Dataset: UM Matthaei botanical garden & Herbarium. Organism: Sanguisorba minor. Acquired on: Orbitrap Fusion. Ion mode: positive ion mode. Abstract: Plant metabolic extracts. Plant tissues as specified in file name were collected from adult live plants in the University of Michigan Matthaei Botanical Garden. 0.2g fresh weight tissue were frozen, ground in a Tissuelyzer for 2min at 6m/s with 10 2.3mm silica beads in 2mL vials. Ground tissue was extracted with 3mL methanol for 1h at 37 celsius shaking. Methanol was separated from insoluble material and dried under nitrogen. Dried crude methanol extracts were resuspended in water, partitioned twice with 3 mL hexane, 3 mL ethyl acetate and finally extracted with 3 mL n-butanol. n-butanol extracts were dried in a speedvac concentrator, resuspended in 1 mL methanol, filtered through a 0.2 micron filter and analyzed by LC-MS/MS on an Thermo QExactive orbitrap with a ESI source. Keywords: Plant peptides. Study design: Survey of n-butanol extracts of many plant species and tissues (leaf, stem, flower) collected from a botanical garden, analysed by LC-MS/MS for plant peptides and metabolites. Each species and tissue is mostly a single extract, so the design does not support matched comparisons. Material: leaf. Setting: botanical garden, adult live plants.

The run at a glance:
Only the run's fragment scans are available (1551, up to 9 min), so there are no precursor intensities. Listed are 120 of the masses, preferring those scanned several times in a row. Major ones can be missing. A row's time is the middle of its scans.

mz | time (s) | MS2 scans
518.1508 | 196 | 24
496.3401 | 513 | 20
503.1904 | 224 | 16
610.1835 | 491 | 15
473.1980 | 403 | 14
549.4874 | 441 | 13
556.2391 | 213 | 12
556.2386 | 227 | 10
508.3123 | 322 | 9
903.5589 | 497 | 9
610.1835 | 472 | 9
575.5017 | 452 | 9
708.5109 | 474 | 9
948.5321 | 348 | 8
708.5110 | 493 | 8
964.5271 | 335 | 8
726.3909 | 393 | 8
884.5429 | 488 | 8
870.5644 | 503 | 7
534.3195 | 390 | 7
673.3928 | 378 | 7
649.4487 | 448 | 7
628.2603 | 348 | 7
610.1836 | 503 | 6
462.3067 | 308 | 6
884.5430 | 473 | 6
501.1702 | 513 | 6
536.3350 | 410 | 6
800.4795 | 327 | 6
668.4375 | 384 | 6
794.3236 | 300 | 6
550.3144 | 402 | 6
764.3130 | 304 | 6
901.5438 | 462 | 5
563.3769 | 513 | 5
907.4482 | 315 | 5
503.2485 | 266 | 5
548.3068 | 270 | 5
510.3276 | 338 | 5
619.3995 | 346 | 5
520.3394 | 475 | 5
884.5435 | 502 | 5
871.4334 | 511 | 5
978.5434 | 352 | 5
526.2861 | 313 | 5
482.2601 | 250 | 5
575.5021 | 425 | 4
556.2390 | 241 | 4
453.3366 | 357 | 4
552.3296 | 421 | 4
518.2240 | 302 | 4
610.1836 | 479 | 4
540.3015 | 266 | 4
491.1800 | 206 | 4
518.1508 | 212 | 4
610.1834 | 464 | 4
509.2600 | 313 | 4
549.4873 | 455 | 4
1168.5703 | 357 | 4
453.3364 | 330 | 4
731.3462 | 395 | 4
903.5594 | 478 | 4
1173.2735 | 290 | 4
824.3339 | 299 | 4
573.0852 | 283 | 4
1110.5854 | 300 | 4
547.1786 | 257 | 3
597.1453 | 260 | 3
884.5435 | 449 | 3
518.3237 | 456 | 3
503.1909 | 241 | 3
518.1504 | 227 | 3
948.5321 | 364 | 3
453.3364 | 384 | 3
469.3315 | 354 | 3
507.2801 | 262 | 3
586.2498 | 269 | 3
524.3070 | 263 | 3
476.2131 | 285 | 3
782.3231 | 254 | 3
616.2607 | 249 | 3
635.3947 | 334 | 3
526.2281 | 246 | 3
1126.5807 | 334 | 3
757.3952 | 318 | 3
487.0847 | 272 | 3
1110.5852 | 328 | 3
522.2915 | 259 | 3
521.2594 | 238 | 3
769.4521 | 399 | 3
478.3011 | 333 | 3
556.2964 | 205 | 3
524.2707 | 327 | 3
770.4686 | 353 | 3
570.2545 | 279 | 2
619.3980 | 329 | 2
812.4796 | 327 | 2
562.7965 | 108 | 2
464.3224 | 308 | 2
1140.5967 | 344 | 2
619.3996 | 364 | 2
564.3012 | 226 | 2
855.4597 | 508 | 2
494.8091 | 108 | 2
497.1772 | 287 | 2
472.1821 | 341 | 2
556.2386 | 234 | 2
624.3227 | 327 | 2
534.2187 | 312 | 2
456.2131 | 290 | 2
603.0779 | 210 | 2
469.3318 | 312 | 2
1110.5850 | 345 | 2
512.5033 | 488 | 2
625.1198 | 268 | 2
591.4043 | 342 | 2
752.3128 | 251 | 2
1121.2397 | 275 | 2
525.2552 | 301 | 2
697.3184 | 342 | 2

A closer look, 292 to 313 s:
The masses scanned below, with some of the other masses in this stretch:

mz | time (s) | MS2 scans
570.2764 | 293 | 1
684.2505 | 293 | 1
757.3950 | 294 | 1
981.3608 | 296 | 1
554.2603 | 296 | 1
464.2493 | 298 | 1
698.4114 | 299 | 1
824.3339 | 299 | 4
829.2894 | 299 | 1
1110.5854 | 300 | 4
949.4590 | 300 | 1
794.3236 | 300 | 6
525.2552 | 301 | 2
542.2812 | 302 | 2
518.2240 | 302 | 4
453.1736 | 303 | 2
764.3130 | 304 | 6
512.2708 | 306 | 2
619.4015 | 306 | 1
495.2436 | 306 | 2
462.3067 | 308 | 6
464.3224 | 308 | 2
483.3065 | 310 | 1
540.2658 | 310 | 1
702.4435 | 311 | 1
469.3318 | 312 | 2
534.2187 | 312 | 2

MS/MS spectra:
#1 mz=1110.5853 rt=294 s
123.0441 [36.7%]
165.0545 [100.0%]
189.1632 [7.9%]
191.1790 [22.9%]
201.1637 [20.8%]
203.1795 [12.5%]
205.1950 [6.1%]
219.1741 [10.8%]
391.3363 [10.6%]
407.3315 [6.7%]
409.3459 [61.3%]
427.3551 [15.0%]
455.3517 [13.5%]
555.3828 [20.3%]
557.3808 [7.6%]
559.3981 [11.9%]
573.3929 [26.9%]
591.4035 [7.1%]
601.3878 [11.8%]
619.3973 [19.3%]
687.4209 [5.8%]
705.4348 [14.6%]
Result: Tentative composition C53H90NO23+. What was isolated is the M+2 isotope of that ion. Confidence 0.55.

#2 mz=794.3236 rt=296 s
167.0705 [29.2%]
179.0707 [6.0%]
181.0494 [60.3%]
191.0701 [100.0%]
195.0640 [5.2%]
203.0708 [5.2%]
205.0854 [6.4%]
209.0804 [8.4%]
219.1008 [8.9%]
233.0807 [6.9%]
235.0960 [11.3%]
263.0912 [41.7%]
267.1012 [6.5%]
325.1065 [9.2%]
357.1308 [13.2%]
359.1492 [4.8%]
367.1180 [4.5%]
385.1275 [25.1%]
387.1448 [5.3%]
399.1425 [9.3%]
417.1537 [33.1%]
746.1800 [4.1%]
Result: Ion C38H52NO17+, likely [M+NH4]+ of C38H48O17; structure open. Confidence 0.94. Likely class: Lignan glycosides.
Annotated peaks: 417.1537 C22H25O8+; 399.1425 C22H23O7+; 387.1448 C21H23O7+; 385.1275 C21H21O7+; 367.1180 C21H19O6+; 359.1492 C20H23O6+; 325.1065 C19H17O5+; 267.1012 C17H15O3+; 263.0912 C14H15O5+; 235.0960 C13H15O4+; 233.0807 C13H13O4+; 219.1008 C13H15O3+; 209.0804 C11H13O4+; 205.0854 C12H13O3+; 203.0708 C12H11O3+; 191.0701 C11H11O3+; 181.0494 C9H9O4+; 179.0707 C10H11O3+; 167.0705 C9H11O3+

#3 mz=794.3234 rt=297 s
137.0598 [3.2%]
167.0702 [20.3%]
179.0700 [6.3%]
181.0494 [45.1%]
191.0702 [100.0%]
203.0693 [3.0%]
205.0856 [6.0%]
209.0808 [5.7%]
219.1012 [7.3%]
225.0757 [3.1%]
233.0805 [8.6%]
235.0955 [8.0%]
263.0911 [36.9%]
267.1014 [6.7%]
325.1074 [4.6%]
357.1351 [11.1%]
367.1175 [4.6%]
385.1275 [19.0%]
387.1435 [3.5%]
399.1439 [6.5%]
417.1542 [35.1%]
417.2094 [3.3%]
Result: Ion C38H52NO17+, likely [M+NH4]+ of C38H48O17; structure open. Confidence 0.94. Likely class: Lignan glycosides.
Annotated peaks: 417.1542 C22H25O8+; 399.1439 C22H23O7+; 385.1275 C21H21O7+; 367.1175 C21H19O6+; 357.1351 C20H21O6+; 325.1074 C19H17O5+; 267.1014 C17H15O3+; 263.0911 C14H15O5+; 233.0805 C13H13O4+; 219.1012 C13H15O3+; 209.0808 C11H13O4+; 205.0856 C12H13O3+; 191.0702 C11H11O3+; 181.0494 C9H9O4+; 179.0700 C10H11O3+; 167.0702 C9H11O3+

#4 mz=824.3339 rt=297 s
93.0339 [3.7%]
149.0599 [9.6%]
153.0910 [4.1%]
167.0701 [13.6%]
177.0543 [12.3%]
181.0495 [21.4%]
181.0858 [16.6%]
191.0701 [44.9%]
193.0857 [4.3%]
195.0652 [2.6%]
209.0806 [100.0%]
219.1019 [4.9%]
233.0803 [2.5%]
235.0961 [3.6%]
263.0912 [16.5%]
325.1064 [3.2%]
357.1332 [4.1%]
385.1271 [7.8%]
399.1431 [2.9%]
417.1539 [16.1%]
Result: Ion C39H54NO18+, likely [M+NH4]+ of C39H50O18; structure open. Confidence 0.98. Likely class: Lignan glycosides.
Annotated peaks: 417.1539 C22H25O8+; 385.1271 C21H21O7+; 357.1332 C20H21O6+; 263.0912 C14H15O5+; 219.1019 C13H15O3+; 209.0806 C11H13O4+; 193.0857 C11H13O3+; 191.0701 C11H11O3+; 181.0858 C10H13O3+; 181.0495 C9H9O4+; 177.0543 C10H9O3+; 167.0701 C9H11O3+; 153.0910 C9H13O2+; 149.0599 C9H9O2+
Candidates for C39H50O18 [M+NH4]+, with the chance of each: 0.09 COc1cc(C2OCC3C(c4cc(OC)c(OC(CO)C(O)c5cc(OC)c(OC6OC(CO)C(O)C(O)C6O)c(OC)c5)c(OC)c4)OCC23)cc(OC)c1O; 0.07 COc1cc(C(O)C(CO)Oc2c(OC)cc(C3OCC4C(c5cc(OC)c(OC6OC(CO)C(O)C(O)C6O)c(OC)c5)OCC34)cc2OC)cc(OC)c1O; 0.84 something else

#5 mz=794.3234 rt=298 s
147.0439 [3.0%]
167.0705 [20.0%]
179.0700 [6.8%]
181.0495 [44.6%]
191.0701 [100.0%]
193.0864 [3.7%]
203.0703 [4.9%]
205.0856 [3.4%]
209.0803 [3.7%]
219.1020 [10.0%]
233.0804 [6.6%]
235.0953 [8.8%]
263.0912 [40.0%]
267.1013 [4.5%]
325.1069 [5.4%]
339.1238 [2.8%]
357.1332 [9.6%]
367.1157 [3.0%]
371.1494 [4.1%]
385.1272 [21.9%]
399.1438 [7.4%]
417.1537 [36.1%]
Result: Ion C38H52NO17+, likely [M+NH4]+ of C38H48O17; structure open. Confidence 0.94. Likely class: Lignan glycosides.
Annotated peaks: 417.1537 C22H25O8+; 399.1438 C22H23O7+; 385.1272 C21H21O7+; 371.1494 C21H23O6+; 357.1332 C20H21O6+; 325.1069 C19H17O5+; 267.1013 C17H15O3+; 263.0912 C14H15O5+; 233.0804 C13H13O4+; 219.1020 C13H15O3+; 203.0703 C12H11O3+; 191.0701 C11H11O3+; 181.0495 C9H9O4+; 179.0700 C10H11O3+; 167.0705 C9H11O3+

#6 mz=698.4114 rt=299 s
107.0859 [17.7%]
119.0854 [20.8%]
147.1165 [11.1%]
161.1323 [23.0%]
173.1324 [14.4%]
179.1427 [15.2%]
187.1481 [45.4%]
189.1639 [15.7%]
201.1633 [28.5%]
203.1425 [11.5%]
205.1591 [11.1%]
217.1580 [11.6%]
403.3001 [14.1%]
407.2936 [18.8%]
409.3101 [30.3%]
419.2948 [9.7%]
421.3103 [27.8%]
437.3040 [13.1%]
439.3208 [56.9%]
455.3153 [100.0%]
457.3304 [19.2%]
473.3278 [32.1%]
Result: Ion C36H60NO12+, likely [M+NH4]+ of C36H56O12; structure open. Confidence 1.00.
Annotated peaks: 473.3278 C29H45O5+; 457.3304 C29H45O4+; 455.3153 C29H43O4+; 439.3208 C29H43O3+; 409.3101 C28H41O2+; 217.1580 C15H21O+; 205.1591 C14H21O+; 203.1425 C14H19O+; 201.1633 C15H21+; 189.1639 C14H21+; 187.1481 C14H19+; 179.1427 C12H19O+; 173.1324 C13H17+; 161.1323 C12H17+; 147.1165 C11H15+; 119.0854 C9H11+; 107.0859 C8H11+
Candidates for C36H56O12 [M+NH4]+, with the chance of each: 0.06 Suavissimoside R1, CC1CCC2(C(=O)OC3OC(CO)C(O)C(O)C3O)CCC3(C)C(=CCC4C5(C)CC(O)C(O)C(C)(C(=O)O)C5CCC43C)C2C1(C)O; 0.05 CC1CCC2(C(=O)OC3OC(CO)C(O)C(O)C3O)CCC3(C)C(=CCC4C5(C)CC(O)C(O)C(C)(OC=O)C5CCC43C)C2C1(C)O; 0.05 CC1(C)CCC2(C(=O)OC3OC(CO)C(O)C(O)C3O)CCC3(C)C(=CCC4C5(C)CC(O)C(O)C(C)(OC=O)C5CCC43C)C2C1O; 0.04 CC1(C)CCC2(C(=O)OC3OC(CO)C(O)C(O)C3O)CCC3(C)C(=CCC4C5(C)CC(O)C(O)C(C)(C(=O)O)C5CCC43C)C2C1O; 0.80 something else

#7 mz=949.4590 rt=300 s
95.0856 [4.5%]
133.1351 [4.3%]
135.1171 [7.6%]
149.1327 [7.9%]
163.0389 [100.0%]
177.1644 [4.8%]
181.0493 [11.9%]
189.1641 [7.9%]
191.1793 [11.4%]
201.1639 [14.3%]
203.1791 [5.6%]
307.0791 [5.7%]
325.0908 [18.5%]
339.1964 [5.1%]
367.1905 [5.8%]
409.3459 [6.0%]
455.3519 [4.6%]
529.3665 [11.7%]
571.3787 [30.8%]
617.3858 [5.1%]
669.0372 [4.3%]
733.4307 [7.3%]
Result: Tentative composition C52H69O16+. Confidence 0.51.
Annotated peaks: 733.4307 C44H61O9+; 617.3858 C39H53O6+; 571.3787 C38H51O4+; 529.3665 C36H49O3+; 455.3519 C30H47O3+; 409.3459 C29H45O+; 367.1905 C23H27O4+; 339.1964 C22H27O3+; 325.0908 C15H17O8+; 203.1791 C15H23+; 201.1639 C15H21+; 191.1793 C14H23+; 189.1641 C14H21+; 181.0493 C9H9O4+; 177.1644 C13H21+; 163.0389 C9H7O3+; 149.1327 C11H17+; 135.1171 C10H15+; 95.0856 C7H11+

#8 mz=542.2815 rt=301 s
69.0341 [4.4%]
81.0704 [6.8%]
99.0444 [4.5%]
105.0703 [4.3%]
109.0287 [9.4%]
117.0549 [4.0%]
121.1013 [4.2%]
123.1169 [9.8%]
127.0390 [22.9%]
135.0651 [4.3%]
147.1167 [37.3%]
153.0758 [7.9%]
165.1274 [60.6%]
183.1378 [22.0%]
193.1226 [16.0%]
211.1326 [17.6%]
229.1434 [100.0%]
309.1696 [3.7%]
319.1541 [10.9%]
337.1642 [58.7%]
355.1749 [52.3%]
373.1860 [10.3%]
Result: Ion C23H44NO13+, likely [M+NH4]+ of C23H40O13; structure open. Confidence 0.96. Likely class: Saccharolipids.
Annotated peaks: 229.1434 C12H21O4+; 211.1326 C12H19O3+; 193.1226 C12H17O2+; 183.1378 C11H19O2+; 165.1274 C11H17O+; 153.0758 C5H13O5+; 147.1167 C11H15+; 135.0651 C5H11O4+; 127.0390 C6H7O3+; 123.1169 C9H15+; 121.1013 C9H13+; 117.0549 C5H9O3+; 109.0287 C6H5O2+; 105.0703 C8H9+; 99.0444 C5H7O2+; 81.0704 C6H9+; 69.0341 C4H5O+

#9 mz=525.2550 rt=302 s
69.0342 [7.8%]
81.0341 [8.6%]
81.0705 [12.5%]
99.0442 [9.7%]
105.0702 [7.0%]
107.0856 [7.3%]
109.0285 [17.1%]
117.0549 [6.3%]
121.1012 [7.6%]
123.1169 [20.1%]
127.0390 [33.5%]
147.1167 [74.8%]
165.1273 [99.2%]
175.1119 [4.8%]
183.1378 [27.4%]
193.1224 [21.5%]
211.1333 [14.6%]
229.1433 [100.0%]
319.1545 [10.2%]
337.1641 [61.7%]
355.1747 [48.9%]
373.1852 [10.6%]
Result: Comes out with scan 8, and the two masses fit one molecule, C23H40O13, as [M+NH4]+ there and [M+H]+ here. The ion is then C23H41O13+.
Annotated peaks: 373.1852 C18H29O8+; 229.1433 C12H21O4+; 211.1333 C12H19O3+; 193.1224 C12H17O2+; 183.1378 C11H19O2+; 175.1119 C12H15O+; 165.1273 C11H17O+; 147.1167 C11H15+; 127.0390 C6H7O3+; 123.1169 C9H15+; 121.1012 C9H13+; 117.0549 C5H9O3+; 109.0285 C6H5O2+; 107.0856 C8H11+; 105.0702 C8H9+; 99.0442 C5H7O2+; 81.0705 C6H9+; 81.0341 C5H5O+; 69.0342 C4H5O+

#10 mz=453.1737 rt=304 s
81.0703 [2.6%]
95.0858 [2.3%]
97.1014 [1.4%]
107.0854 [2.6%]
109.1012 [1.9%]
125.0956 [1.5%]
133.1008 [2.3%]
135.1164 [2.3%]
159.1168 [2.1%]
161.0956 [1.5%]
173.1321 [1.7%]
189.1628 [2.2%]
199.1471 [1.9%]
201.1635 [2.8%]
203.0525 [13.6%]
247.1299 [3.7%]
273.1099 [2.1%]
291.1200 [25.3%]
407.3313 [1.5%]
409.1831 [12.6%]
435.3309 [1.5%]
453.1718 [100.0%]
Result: Tentative composition C20H30NaO10+. Confidence 0.88.
Annotated peaks: 453.1718 C20H30NaO10+ (precursor); 409.1831 C19H30NaO8+ (CO2 lost); 291.1200 C14H20NaO5+; 273.1099 C14H18NaO4+; 247.1299 C13H20NaO3+; 203.0525 C6H12NaO6+; 201.1635 C15H21+; 173.1321 C13H17+; 161.0956 C11H13O+; 159.1168 C12H15+; 135.1164 C10H15+; 133.1008 C10H13+; 125.0956 C8H13O+; 109.1012 C8H13+; 107.0854 C8H11+; 97.1014 C7H13+; 95.0858 C7H11+; 81.0703 C6H9+

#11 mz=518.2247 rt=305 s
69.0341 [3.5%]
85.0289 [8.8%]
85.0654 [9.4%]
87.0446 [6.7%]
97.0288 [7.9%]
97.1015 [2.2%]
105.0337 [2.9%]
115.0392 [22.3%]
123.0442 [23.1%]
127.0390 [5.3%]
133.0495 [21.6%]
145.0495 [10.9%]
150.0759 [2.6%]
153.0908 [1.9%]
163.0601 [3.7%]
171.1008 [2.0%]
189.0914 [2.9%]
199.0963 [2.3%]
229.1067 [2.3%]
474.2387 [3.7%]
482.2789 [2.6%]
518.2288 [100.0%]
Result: Formula candidates: C23H36NO12+, score 0.54. Under C23H36NO12+: fragment formulas: 229.1067 C11H17O5+, 199.0963 C10H15O4+, 189.0914 C12H13O2+, 163.0601 C6H11O5+, 153.0908 C9H13O2+, 150.0759 C5H12NO4+, 145.0495 C6H9O4+, 133.0495 C5H9O4+, 127.0390 C6H7O3+, 123.0442 C7H7O2+, 115.0392 C5H7O3+, 105.0337 C7H5O+, 97.1015 C7H13+, 97.0288 C5H5O2+, 87.0446 C4H7O2+, 85.0654 C5H9O+, 85.0289 C4H5O2+, 69.0341 C4H5O+. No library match.

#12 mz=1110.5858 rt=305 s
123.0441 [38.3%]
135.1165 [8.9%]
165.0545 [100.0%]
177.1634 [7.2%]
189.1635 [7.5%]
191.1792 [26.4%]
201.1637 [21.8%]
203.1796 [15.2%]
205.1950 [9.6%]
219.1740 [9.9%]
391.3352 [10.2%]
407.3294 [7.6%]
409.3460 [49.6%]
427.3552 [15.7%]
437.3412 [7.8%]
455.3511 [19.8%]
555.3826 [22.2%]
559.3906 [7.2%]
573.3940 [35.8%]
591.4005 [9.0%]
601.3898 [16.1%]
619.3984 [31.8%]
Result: Tentative composition C53H90NO23+. What was isolated is the M+2 isotope of that ion. Confidence 0.63.

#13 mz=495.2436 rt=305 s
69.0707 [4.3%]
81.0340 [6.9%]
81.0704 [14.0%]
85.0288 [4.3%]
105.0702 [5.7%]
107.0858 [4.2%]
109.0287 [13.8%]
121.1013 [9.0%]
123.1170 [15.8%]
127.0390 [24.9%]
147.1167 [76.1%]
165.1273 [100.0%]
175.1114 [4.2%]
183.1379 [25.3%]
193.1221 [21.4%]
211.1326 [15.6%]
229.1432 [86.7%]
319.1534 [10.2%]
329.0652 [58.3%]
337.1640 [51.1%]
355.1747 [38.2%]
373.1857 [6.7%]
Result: Ion C22H39O12+, likely [M+H]+ of C22H38O12; structure open. Confidence 0.85.
Annotated peaks: 373.1857 C18H29O8+; 229.1432 C12H21O4+; 211.1326 C12H19O3+; 193.1221 C12H17O2+; 183.1379 C11H19O2+; 175.1114 C12H15O+; 165.1273 C11H17O+; 147.1167 C11H15+; 127.0390 C6H7O3+; 123.1170 C9H15+; 121.1013 C9H13+; 109.0287 C6H5O2+; 107.0858 C8H11+; 105.0702 C8H9+; 85.0288 C4H5O2+; 81.0704 C6H9+; 81.0340 C5H5O+; 69.0707 C5H9+

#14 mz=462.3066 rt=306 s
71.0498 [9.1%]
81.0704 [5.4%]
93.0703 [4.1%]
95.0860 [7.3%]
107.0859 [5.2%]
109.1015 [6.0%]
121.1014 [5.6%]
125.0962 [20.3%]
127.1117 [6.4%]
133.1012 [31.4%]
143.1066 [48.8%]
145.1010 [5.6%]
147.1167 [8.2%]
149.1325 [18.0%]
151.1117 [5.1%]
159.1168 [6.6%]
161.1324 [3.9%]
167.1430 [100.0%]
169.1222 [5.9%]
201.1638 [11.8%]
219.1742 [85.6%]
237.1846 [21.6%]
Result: Ion C23H44NO8+, likely [M+NH4]+ of C23H40O8; structure open. Confidence 0.81.
Annotated peaks: 237.1846 C15H25O2+; 219.1742 C15H23O+; 201.1638 C15H21+; 169.1222 C10H17O2+; 167.1430 C11H19O+; 159.1168 C12H15+; 151.1117 C10H15O+; 149.1325 C11H17+; 147.1167 C11H15+; 145.1010 C11H13+; 143.1066 C8H15O2+; 133.1012 C10H13+; 127.1117 C8H15O+; 125.0962 C8H13O+; 121.1014 C9H13+; 109.1015 C8H13+; 107.0859 C8H11+; 95.0860 C7H11+; 93.0703 C7H9+; 81.0704 C6H9+; 71.0498 C4H7O+

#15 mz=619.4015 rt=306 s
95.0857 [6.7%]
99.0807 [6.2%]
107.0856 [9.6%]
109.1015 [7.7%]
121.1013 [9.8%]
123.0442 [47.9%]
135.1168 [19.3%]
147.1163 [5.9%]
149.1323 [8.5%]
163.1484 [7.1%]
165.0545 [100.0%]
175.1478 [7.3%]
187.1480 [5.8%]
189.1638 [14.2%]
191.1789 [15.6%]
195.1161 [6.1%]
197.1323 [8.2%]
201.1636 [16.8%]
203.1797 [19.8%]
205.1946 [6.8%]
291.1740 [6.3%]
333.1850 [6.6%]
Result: Ion C39H55O6+, likely [M+H]+ of C39H54O6; structure open. Confidence 0.86. Likely class: Prenol lipids.
Annotated peaks: 333.1850 C23H25O2+; 291.1740 C21H23O+; 205.1946 C15H25+; 203.1797 C15H23+; 201.1636 C15H21+; 197.1323 C15H17+; 195.1161 C15H15+; 191.1789 C14H23+; 189.1638 C14H21+; 187.1480 C14H19+; 175.1478 C13H19+; 165.0545 C9H9O3+; 163.1484 C12H19+; 149.1323 C11H17+; 147.1163 C11H15+; 135.1168 C10H15+; 123.0442 C7H7O2+; 121.1013 C9H13+; 109.1015 C8H13+; 107.0856 C8H11+; 99.0807 C6H11O+; 95.0857 C7H11+
Candidates for C39H54O6 [M+H]+, with the chance of each: 0.08 3-O-cis-Coumaroylmaslinic acid, CC1(C)CCC2(C(=O)O)CCC3(C)C(=CCC4C5(C)CC(O)C(OC(=O)C=Cc6ccc(O)cc6)C(C)(C)C5CCC43C)C2C1; 0.03 CC1CCC2(C(=O)O)CCC3(COc4ccc(C=CC(=O)O)cc4)C(=CCC4C5(C)CCC(O)C(C)(C)C5CCC43C)C2C1C; 0.89 something else

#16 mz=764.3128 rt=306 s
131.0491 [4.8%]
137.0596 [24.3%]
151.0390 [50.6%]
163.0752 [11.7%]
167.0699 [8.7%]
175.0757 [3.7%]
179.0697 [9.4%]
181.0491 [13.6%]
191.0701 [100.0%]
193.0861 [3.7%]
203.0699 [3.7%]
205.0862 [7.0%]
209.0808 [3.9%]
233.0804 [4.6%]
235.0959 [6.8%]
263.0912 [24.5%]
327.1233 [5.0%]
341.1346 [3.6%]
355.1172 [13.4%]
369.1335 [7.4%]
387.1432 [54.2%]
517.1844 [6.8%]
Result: [M+NH4]+ of C37H46O16; a weak lead is COc1cc(C2OC(c3cc(OC)c(OC(CO)C(O)c4ccc(OC5OC(CO)C(O)C(O)C5O)c(OC)c4)c(OC)c3)C3COCC23)ccc1O or something close to it. Confidence 0.52. Likely class: Lignan glycosides.
Annotated peaks: 387.1432 C21H23O7+; 369.1335 C21H21O6+; 355.1172 C20H19O6+; 327.1233 C19H19O5+; 263.0912 C14H15O5+; 235.0959 C13H15O4+; 233.0804 C13H13O4+; 205.0862 C12H13O3+; 191.0701 C11H11O3+; 181.0491 C9H9O4+; 179.0697 C10H11O3+; 167.0699 C9H11O3+; 163.0752 C10H11O2+; 151.0390 C8H7O3+; 137.0596 C8H9O2+; 131.0491 C9H7O+

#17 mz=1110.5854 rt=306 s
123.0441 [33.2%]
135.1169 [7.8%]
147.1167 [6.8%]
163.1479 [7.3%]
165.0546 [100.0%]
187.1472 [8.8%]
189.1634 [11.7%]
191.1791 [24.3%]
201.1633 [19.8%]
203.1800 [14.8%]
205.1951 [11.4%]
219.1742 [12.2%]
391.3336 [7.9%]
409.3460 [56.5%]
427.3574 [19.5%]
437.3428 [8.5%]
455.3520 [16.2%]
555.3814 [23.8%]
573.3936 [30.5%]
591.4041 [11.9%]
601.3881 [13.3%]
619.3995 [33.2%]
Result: Tentative composition C53H90NO23+. What was isolated is the M+2 isotope of that ion. Confidence 0.53.

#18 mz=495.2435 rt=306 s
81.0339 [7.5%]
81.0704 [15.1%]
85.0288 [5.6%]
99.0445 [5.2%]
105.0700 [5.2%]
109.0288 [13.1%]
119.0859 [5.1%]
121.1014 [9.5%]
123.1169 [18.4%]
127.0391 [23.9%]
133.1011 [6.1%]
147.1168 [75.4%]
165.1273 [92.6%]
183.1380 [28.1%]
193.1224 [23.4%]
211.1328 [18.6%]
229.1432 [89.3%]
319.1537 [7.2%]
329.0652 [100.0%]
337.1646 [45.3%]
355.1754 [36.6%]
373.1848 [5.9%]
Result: Ion C22H39O12+, likely [M+H]+ of C22H38O12; structure open. Confidence 0.85.
Annotated peaks: 373.1848 C18H29O8+; 229.1432 C12H21O4+; 211.1328 C12H19O3+; 193.1224 C12H17O2+; 183.1380 C11H19O2+; 165.1273 C11H17O+; 147.1168 C11H15+; 133.1011 C10H13+; 127.0391 C6H7O3+; 123.1169 C9H15+; 121.1014 C9H13+; 119.0859 C9H11+; 109.0288 C6H5O2+; 105.0700 C8H9+; 99.0445 C5H7O2+; 85.0288 C4H5O2+; 81.0704 C6H9+; 81.0339 C5H5O+

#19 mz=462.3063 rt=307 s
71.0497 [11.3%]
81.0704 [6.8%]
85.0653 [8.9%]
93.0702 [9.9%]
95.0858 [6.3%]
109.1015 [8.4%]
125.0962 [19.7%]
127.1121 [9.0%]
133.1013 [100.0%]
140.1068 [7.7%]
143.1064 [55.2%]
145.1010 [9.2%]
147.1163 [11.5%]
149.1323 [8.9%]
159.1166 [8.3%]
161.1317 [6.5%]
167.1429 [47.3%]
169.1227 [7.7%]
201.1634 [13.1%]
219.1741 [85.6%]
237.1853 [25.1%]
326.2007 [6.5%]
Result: Ion C23H44NO8+, likely [M+NH4]+ of C23H40O8; structure open. Confidence 0.80.
Annotated peaks: 237.1853 C15H25O2+; 219.1741 C15H23O+; 201.1634 C15H21+; 169.1227 C10H17O2+; 167.1429 C11H19O+; 159.1166 C12H15+; 149.1323 C11H17+; 147.1163 C11H15+; 145.1010 C11H13+; 143.1064 C8H15O2+; 133.1013 C10H13+; 127.1121 C8H15O+; 125.0962 C8H13O+; 109.1015 C8H13+; 95.0858 C7H11+; 93.0702 C7H9+; 85.0653 C5H9O+; 81.0704 C6H9+; 71.0497 C4H7O+

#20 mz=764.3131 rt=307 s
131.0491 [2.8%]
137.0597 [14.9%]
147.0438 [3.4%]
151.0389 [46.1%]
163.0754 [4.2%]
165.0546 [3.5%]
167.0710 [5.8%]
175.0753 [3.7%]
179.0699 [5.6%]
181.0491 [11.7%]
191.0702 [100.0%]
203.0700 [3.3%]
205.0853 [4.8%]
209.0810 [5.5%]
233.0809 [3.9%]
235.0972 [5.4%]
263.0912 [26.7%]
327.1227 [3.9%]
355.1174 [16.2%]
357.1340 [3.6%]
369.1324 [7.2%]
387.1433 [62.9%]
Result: [M+NH4]+ of C37H46O16; a weak lead is COc1cc(C2OC(c3cc(OC)c(OC(CO)C(O)c4ccc(OC5OC(CO)C(O)C(O)C5O)c(OC)c4)c(OC)c3)C3COCC23)ccc1O or something close to it. Confidence 0.52. Likely class: Lignan glycosides.
Annotated peaks: 387.1433 C21H23O7+; 369.1324 C21H21O6+; 355.1174 C20H19O6+; 263.0912 C14H15O5+; 235.0972 C13H15O4+; 209.0810 C11H13O4+; 205.0853 C12H13O3+; 191.0702 C11H11O3+; 181.0491 C9H9O4+; 179.0699 C10H11O3+; 167.0710 C9H11O3+; 163.0754 C10H11O2+; 151.0389 C8H7O3+; 137.0597 C8H9O2+

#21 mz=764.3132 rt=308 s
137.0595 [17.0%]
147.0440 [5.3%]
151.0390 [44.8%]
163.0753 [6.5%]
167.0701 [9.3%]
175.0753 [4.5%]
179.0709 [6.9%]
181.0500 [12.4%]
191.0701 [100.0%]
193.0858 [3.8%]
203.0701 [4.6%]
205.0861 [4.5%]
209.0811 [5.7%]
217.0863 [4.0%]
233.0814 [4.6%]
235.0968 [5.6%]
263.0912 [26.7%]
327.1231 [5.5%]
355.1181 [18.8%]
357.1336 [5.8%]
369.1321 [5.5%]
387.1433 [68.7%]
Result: [M+NH4]+ of C37H46O16; a weak lead is COc1cc(C2OC(c3cc(OC)c(OC(CO)C(O)c4ccc(OC5OC(CO)C(O)C(O)C5O)c(OC)c4)c(OC)c3)C3COCC23)ccc1O or something close to it. Confidence 0.52. Likely class: Lignan glycosides.
Annotated peaks: 387.1433 C21H23O7+; 369.1321 C21H21O6+; 357.1336 C20H21O6+; 355.1181 C20H19O6+; 327.1231 C19H19O5+; 263.0912 C14H15O5+; 235.0968 C13H15O4+; 233.0814 C13H13O4+; 217.0863 C13H13O3+; 209.0811 C11H13O4+; 205.0861 C12H13O3+; 203.0701 C12H11O3+; 191.0701 C11H11O3+; 181.0500 C9H9O4+; 179.0709 C10H11O3+; 175.0753 C11H11O2+; 167.0701 C9H11O3+; 163.0753 C10H11O2+; 151.0390 C8H7O3+; 147.0440 C9H7O2+; 137.0595 C8H9O2+

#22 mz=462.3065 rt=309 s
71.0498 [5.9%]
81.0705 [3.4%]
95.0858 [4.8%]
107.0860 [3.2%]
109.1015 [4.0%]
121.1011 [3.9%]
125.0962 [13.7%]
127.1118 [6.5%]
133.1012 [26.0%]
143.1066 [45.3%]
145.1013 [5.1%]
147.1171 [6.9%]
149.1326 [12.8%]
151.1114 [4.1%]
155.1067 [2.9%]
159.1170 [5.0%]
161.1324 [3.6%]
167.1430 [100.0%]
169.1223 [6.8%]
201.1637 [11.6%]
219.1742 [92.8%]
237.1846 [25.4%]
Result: Ion C23H44NO8+, likely [M+NH4]+ of C23H40O8; structure open. Confidence 0.81.
Annotated peaks: 237.1846 C15H25O2+; 219.1742 C15H23O+; 201.1637 C15H21+; 169.1223 C10H17O2+; 167.1430 C11H19O+; 159.1170 C12H15+; 151.1114 C10H15O+; 149.1326 C11H17+; 147.1171 C11H15+; 145.1013 C11H13+; 143.1066 C8H15O2+; 133.1012 C10H13+; 127.1118 C8H15O+; 125.0962 C8H13O+; 95.0858 C7H11+; 71.0498 C4H7O+

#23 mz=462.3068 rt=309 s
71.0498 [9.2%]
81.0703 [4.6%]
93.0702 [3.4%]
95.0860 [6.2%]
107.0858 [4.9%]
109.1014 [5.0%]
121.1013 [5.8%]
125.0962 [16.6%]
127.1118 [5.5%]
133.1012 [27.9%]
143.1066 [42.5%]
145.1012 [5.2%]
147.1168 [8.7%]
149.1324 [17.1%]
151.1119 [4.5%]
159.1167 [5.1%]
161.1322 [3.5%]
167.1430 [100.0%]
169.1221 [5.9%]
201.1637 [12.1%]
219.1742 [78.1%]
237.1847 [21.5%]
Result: Ion C23H44NO8+, likely [M+NH4]+ of C23H40O8; structure open. Confidence 0.81.
Annotated peaks: 237.1847 C15H25O2+; 219.1742 C15H23O+; 201.1637 C15H21+; 169.1221 C10H17O2+; 167.1430 C11H19O+; 159.1167 C12H15+; 151.1119 C10H15O+; 149.1324 C11H17+; 147.1168 C11H15+; 145.1012 C11H13+; 143.1066 C8H15O2+; 133.1012 C10H13+; 127.1118 C8H15O+; 125.0962 C8H13O+; 121.1013 C9H13+; 109.1014 C8H13+; 107.0858 C8H11+; 95.0860 C7H11+; 81.0703 C6H9+; 71.0498 C4H7O+

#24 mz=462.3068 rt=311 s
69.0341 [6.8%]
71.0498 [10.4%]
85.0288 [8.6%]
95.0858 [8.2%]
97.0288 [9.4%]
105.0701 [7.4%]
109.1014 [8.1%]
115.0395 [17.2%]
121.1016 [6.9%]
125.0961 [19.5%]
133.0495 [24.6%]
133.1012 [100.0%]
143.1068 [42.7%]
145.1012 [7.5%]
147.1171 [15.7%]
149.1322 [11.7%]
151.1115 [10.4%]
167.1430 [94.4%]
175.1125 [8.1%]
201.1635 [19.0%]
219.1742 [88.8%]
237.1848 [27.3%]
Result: Ion C23H44NO8+, likely [M+NH4]+ of C23H40O8; structure open. Confidence 0.79.
Annotated peaks: 237.1848 C15H25O2+; 219.1742 C15H23O+; 201.1635 C15H21+; 175.1125 C12H15O+; 167.1430 C11H19O+; 151.1115 C10H15O+; 149.1322 C11H17+; 147.1171 C11H15+; 145.1012 C11H13+; 143.1068 C8H15O2+; 133.1012 C10H13+; 133.0495 C5H9O4+; 125.0961 C8H13O+; 121.1016 C9H13+; 115.0395 C5H7O3+; 109.1014 C8H13+; 105.0701 C8H9+; 97.0288 C5H5O2+; 95.0858 C7H11+; 85.0288 C4H5O2+; 71.0498 C4H7O+; 69.0341 C4H5O+

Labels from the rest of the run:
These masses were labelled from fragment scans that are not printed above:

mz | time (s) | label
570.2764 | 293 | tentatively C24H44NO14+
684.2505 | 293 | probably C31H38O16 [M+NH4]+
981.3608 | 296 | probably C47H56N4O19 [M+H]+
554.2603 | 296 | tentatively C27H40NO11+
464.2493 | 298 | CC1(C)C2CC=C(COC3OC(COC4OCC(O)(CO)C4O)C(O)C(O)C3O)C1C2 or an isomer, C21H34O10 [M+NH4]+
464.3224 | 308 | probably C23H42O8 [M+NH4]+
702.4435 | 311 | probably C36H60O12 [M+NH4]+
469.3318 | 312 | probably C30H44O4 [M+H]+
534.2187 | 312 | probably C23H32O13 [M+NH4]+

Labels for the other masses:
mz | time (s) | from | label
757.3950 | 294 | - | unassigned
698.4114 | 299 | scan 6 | probably C36H56O12 [M+NH4]+
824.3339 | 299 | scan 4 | probably C39H50O18 [M+NH4]+
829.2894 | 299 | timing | probably [M+Na]+ of the molecule that gives 824.3339 (C39H50O18)
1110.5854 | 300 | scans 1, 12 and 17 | perhaps an isotope peak of C53H90NO23+
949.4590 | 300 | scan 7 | tentatively C52H69O16+
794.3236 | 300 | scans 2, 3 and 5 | probably C38H48O17 [M+NH4]+
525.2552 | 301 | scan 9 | probably C23H40O13 [M+H]+
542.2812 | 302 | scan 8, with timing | probably [M+NH4]+ of the molecule that gives 525.2552 (C23H40O13)
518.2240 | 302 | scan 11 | unassigned
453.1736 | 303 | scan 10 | tentatively C20H30NaO10+
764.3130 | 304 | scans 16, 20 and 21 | tentatively COc1cc(C2OC(c3cc(OC)c(OC(CO)C(O)c4ccc(OC5OC(CO)C(O)C(O)C5O)c(OC)c4)c(OC)c3)C3COCC23)ccc1O or an isomer, C37H46O16 [M+NH4]+
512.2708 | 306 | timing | probably [M+NH4]+ of the molecule that gives 495.2436 (C22H38O12)
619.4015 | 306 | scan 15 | probably C39H54O6 [M+H]+
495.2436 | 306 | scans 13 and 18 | probably C22H38O12 [M+H]+
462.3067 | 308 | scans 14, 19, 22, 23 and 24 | probably C23H40O8 [M+NH4]+
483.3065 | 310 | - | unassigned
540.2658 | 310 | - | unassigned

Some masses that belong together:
- At 299 s, 2 masses probably come from one molecule, C39H50O18: 824.3339 [M+NH4]+ and 829.2894 [M+Na]+.
- At 301 s, 2 masses probably come from one molecule, C23H40O13: 525.2552 [M+H]+ and 542.2812 [M+NH4]+.
- At 306 s, 2 masses probably come from one molecule, C22H38O12: 495.2436 [M+H]+ and 512.2708 [M+NH4]+.